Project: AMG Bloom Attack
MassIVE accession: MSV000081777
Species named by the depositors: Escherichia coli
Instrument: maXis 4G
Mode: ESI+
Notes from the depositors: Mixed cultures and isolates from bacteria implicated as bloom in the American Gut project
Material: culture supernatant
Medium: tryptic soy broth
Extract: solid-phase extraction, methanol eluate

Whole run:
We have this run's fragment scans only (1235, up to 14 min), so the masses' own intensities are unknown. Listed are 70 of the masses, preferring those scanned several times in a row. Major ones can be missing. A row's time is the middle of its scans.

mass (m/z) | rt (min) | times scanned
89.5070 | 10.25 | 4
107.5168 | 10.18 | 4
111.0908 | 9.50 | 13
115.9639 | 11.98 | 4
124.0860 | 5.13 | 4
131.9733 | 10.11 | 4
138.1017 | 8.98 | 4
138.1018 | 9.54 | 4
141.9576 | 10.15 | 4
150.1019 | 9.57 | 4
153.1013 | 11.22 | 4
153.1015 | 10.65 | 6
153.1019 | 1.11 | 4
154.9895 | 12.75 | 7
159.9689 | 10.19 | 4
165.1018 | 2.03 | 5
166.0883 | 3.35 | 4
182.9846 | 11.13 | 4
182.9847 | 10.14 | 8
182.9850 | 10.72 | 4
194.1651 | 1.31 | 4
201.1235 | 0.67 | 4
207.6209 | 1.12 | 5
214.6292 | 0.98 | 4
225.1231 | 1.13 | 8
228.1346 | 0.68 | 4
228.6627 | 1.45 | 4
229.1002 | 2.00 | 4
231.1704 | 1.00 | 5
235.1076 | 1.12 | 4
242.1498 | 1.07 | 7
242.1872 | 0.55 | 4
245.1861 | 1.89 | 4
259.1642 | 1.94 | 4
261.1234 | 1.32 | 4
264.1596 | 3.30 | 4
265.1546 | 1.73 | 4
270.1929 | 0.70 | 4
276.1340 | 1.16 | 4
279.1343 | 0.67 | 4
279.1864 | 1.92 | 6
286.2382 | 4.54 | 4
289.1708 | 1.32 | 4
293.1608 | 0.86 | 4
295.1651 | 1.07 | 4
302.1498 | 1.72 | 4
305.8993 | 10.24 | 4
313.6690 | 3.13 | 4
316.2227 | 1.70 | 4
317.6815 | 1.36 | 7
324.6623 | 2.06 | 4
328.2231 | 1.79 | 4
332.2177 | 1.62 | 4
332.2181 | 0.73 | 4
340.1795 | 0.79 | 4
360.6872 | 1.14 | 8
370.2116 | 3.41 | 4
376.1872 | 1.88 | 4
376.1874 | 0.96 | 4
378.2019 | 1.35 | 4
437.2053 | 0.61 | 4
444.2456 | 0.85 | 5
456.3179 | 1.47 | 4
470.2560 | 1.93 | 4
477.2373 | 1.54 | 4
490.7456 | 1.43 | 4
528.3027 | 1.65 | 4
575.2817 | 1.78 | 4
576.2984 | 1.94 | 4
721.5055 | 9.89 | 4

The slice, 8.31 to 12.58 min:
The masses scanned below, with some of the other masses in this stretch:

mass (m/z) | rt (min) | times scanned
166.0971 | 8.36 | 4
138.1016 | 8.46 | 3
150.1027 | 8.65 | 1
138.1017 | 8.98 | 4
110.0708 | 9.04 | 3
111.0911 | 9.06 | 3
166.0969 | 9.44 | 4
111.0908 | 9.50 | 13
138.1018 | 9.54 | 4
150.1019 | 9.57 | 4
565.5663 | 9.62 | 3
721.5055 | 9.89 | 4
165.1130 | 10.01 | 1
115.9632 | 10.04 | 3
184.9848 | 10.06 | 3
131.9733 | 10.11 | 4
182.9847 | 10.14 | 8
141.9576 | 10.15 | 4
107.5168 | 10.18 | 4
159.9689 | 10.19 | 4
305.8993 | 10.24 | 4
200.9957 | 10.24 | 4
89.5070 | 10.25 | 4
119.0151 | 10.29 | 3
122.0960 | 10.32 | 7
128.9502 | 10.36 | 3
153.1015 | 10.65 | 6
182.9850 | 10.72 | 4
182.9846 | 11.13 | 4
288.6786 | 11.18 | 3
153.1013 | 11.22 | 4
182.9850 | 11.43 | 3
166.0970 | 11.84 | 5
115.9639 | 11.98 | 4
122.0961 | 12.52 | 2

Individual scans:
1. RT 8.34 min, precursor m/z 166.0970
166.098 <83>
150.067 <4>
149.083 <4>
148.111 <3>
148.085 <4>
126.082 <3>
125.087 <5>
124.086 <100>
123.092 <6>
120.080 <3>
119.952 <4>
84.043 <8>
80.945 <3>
Likely formula C8H11N3O ([M+H]+, ion C8H12N3O+). (p = 0.96). Likely class: Organonitrogen compounds.
Structure candidates for C8H11N3O [M+H]+, most likely first:
- N-(4,6-dimethylpyrimidin-2-yl)acetamide, CC(=O)Nc1nc(C)cc(C)n1: 5%
- N-(2,5-dimethylpyrimidin-4-yl)acetamide, CC(=O)Nc1nc(C)ncc1C (in silico): 5%
- something else: 90%
Peaks:
- 84.043: C4H6NO+ (loss of C4H6N2)
- 123.092: C7H11N2+ (loss of HNCO)
- 124.086: C6H10N3+ (loss of C2H2O)
- 148.085: C8H10N3+ (loss of H2O)
- 166.098: C8H12N3O+ (precursor)

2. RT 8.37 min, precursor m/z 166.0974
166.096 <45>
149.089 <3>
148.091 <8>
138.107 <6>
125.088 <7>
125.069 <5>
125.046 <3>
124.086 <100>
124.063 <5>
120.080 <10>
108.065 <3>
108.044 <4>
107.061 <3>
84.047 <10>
Likely formula C8H11N3O ([M+H]+, ion C8H12N3O+). (p = 0.96). Likely class: Organonitrogen compounds.
Structure candidates for C8H11N3O [M+H]+, most likely first:
- N-(4,6-dimethylpyrimidin-2-yl)acetamide, CC(=O)Nc1nc(C)cc(C)n1: 5%
- N-(2,5-dimethylpyrimidin-4-yl)acetamide, CC(=O)Nc1nc(C)ncc1C (in silico): 5%
- something else: 90%
Peaks:
- 124.086: C6H10N3+ (loss of C2H2O)
- 166.096: C8H12N3O+ (precursor)

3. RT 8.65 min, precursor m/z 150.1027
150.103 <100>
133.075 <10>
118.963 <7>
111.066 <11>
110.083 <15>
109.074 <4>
Likely formula C8H11N3 ([M+H]+, ion C8H12N3+). (p = 0.92).
Structure candidates for C8H11N3 [M+H]+, most likely first:
- 2-(6-methyl-2-methylidenepyrimidin-1-yl)ethenamine, C=C1N=CC=C(C)N1C=CN: 28%
- Cyprodinil-TP CGA 249287, Cc1cc(C2CC2)nc(N)n1: 7%
- 2-(2-ethyl-4-methylimidazol-2-yl)acetonitrile, CCC1(CC#N)N=CC(C)=N1: 4%
- something else: 61%
Peaks:
- 133.075: C8H9N2+ (loss of NH3)
- 150.103: C8H12N3+ (precursor)

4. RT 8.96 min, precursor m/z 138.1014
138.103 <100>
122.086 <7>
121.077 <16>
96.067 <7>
Likely formula C7H11N3 ([M+H]+, ion C7H12N3+). (p = 0.90).
Peaks:
- 121.077: C7H9N2+ (loss of NH3)
- 138.103: C7H12N3+ (precursor)

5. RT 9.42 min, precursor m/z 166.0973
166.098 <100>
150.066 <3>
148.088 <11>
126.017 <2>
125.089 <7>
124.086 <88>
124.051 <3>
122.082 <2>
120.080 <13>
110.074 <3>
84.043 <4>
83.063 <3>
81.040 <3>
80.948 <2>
Likely formula C8H11N3O ([M+H]+, ion C8H12N3O+). (p = 0.86).
Structure candidates for C8H11N3O [M+H]+, most likely first:
- N-(2,4-diaminophenyl)acetamide, CC(=O)Nc1ccc(N)cc1N: 5%
- CC(=O)Nc1nc(N)ccc1C (in silico): 3%
- CC(=O)Nc1ccc(C)c(N)n1 (in silico): 3%
- CC(=O)Nc1cc(C)cc(N)n1 (in silico): 3%
- something else: 86%
Peaks:
- 84.043: C4H6NO+ (loss of C4H6N2)
- 124.086: C6H10N3+ (loss of C2H2O)
- 148.088: C8H10N3+ (loss of H2O)
- 166.098: C8H12N3O+ (precursor)

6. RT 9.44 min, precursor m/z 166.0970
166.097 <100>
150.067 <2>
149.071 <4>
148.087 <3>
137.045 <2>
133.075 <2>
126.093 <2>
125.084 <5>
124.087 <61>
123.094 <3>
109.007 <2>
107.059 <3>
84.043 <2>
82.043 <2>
Likely formula C8H11N3O ([M+H]+, ion C8H12N3O+). (p = 0.84).
Structure candidates for C8H11N3O [M+H]+, most likely first:
- N-(2,5-dimethylpyrimidin-4-yl)acetamide, CC(=O)Nc1nc(C)ncc1C (in silico): 9%
- CC(=O)Nc1cnc(C)nc1C (in silico): 4%
- CC(=O)Nc1nc(C)cnc1C (in silico): 4%
- something else: 83%
Peaks:
- 107.059: C6H7N2+ (loss of C2H5NO)
- 124.087: C6H10N3+ (loss of C2H2O)
- 148.087: C8H10N3+ (loss of H2O)
- 149.071: C8H9N2O+ (loss of NH3)
- 166.097: C8H12N3O+ (precursor)

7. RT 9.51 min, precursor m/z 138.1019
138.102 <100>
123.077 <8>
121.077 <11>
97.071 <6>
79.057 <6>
Likely formula C7H11N3 ([M+H]+, ion C7H12N3+). (p = 0.92).
Structure candidates for C7H11N3 [M+H]+, most likely first:
- 2,4,6-triaminotoluene, Cc1c(N)cc(N)cc1N: 40%
- 1,5-dimethyl-2-methylidenepyrimidin-4-amine, C=C1N=C(N)C(C)=CN1C: 4%
- something else: 56%
Peaks:
- 121.077: C7H9N2+ (loss of NH3)
- 138.102: C7H12N3+ (precursor)

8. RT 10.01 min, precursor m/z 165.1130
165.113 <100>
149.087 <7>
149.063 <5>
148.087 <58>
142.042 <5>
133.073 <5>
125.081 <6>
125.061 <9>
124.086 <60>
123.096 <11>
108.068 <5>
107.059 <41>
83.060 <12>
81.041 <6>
Ion formula C8H13N4+; adduct and structure open. (p = 1.00).
Peaks:
- 83.060: C4H7N2+ (loss of C4H6N2)
- 107.059: C6H7N2+ (loss of C2H6N2)
- 124.086: C6H10N3+ (loss of C2H3N)
- 125.081: C5H9N4+ (loss of C3H4)
- 148.087: C8H10N3+ (loss of NH3)
- 165.113: C8H13N4+ (precursor)

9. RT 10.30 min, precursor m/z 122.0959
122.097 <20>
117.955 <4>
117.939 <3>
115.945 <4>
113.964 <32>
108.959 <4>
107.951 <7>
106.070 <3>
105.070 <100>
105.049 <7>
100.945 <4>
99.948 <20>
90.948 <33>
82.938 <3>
Ion formula C8H12N+; adduct and structure open. (p = 0.98). Likely class: Benzene and substituted derivatives.
Peaks:
- 105.070: C8H9+ (loss of NH3)
- 122.097: C8H12N+ (precursor)

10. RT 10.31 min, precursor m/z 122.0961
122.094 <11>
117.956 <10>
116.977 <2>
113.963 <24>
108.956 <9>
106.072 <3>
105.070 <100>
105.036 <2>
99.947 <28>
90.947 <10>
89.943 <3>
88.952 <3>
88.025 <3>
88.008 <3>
Ion formula C8H12N+; adduct and structure open. (p = 0.98). Likely class: Benzene and substituted derivatives.
Peaks:
- 105.070: C8H9+ (loss of NH3)

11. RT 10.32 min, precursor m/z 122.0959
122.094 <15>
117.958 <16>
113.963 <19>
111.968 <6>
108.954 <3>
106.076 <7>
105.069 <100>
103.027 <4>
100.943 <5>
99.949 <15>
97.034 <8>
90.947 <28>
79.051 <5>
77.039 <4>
Ion formula C8H12N+; adduct and structure open. (p = 0.98). Likely class: Benzene and substituted derivatives.
Peaks:
- 105.069: C8H9+ (loss of NH3)

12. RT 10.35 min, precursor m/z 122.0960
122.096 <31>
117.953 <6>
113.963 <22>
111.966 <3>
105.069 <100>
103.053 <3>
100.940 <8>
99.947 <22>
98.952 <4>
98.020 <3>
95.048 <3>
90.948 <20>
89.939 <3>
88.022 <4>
Ion formula C8H12N+; adduct and structure open. (p = 0.98). Likely class: Benzene and substituted derivatives.
Peaks:
- 105.069: C8H9+ (loss of NH3)
- 122.096: C8H12N+ (precursor)

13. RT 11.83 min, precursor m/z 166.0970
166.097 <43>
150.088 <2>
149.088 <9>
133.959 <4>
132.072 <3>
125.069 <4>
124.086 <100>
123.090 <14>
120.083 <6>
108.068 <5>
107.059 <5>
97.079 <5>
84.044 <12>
Likely formula C8H11N3O ([M+H]+, ion C8H12N3O+). (p = 0.93).
Structure candidates for C8H11N3O [M+H]+, most likely first:
- N-(4,6-dimethylpyrimidin-2-yl)acetamide, CC(=O)Nc1nc(C)cc(C)n1: 5%
- N-(2,5-dimethylpyrimidin-4-yl)acetamide, CC(=O)Nc1nc(C)ncc1C (in silico): 5%
- something else: 90%
Peaks:
- 84.044: C4H6NO+ (loss of C4H6N2)
- 107.059: C6H7N2+ (loss of C2H5NO)
- 123.090: C7H11N2+ (loss of HNCO)
- 124.086: C6H10N3+ (loss of C2H2O)
- 166.097: C8H12N3O+ (precursor)

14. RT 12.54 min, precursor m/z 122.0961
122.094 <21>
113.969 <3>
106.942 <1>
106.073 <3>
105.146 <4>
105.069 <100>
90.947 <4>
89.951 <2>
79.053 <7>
Ion formula C8H12N+; adduct and structure open. (p = 1.00).
Peaks:
- 79.053: C6H7+ (loss of C2H5N)
- 105.069: C8H9+ (loss of NH3)

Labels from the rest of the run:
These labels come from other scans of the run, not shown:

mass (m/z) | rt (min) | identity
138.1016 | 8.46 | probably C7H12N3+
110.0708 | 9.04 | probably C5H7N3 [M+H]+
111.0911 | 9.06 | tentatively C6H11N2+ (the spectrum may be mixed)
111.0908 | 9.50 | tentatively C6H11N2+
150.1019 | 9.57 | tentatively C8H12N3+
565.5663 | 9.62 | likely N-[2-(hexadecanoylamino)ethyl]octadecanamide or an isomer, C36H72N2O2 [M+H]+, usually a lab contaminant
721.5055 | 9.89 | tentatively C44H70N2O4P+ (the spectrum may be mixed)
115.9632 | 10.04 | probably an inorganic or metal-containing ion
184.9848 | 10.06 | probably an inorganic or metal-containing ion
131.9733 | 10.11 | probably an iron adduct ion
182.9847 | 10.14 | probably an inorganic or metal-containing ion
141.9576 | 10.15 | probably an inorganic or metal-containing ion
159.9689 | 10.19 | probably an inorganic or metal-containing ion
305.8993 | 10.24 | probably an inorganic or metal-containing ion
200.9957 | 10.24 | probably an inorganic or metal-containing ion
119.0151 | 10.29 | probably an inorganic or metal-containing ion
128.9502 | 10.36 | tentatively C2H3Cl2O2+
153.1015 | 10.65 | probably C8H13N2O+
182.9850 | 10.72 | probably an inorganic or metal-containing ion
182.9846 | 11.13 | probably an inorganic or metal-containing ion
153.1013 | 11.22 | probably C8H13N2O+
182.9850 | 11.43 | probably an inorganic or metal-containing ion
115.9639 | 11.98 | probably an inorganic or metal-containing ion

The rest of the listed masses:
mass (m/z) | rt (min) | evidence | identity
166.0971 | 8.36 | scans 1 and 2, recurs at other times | probably C8H11N3O [M+H]+ (perhaps background, or a peak's tail)
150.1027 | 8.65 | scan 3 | probably C8H11N3 [M+H]+
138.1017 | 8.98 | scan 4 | probably C7H11N3 [M+H]+
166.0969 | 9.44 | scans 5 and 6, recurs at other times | probably C8H11N3O [M+H]+ (perhaps background, or a peak's tail)
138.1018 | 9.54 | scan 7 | probably C7H11N3 [M+H]+
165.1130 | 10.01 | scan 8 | C8H13N4+
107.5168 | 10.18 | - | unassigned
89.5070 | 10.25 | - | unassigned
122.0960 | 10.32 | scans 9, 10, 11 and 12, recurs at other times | C8H12N+ (perhaps background, or a peak's tail)
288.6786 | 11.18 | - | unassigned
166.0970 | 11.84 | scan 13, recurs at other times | probably C8H11N3O [M+H]+ (perhaps background, or a peak's tail)
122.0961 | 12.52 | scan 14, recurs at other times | C8H12N+ (perhaps background, or a peak's tail)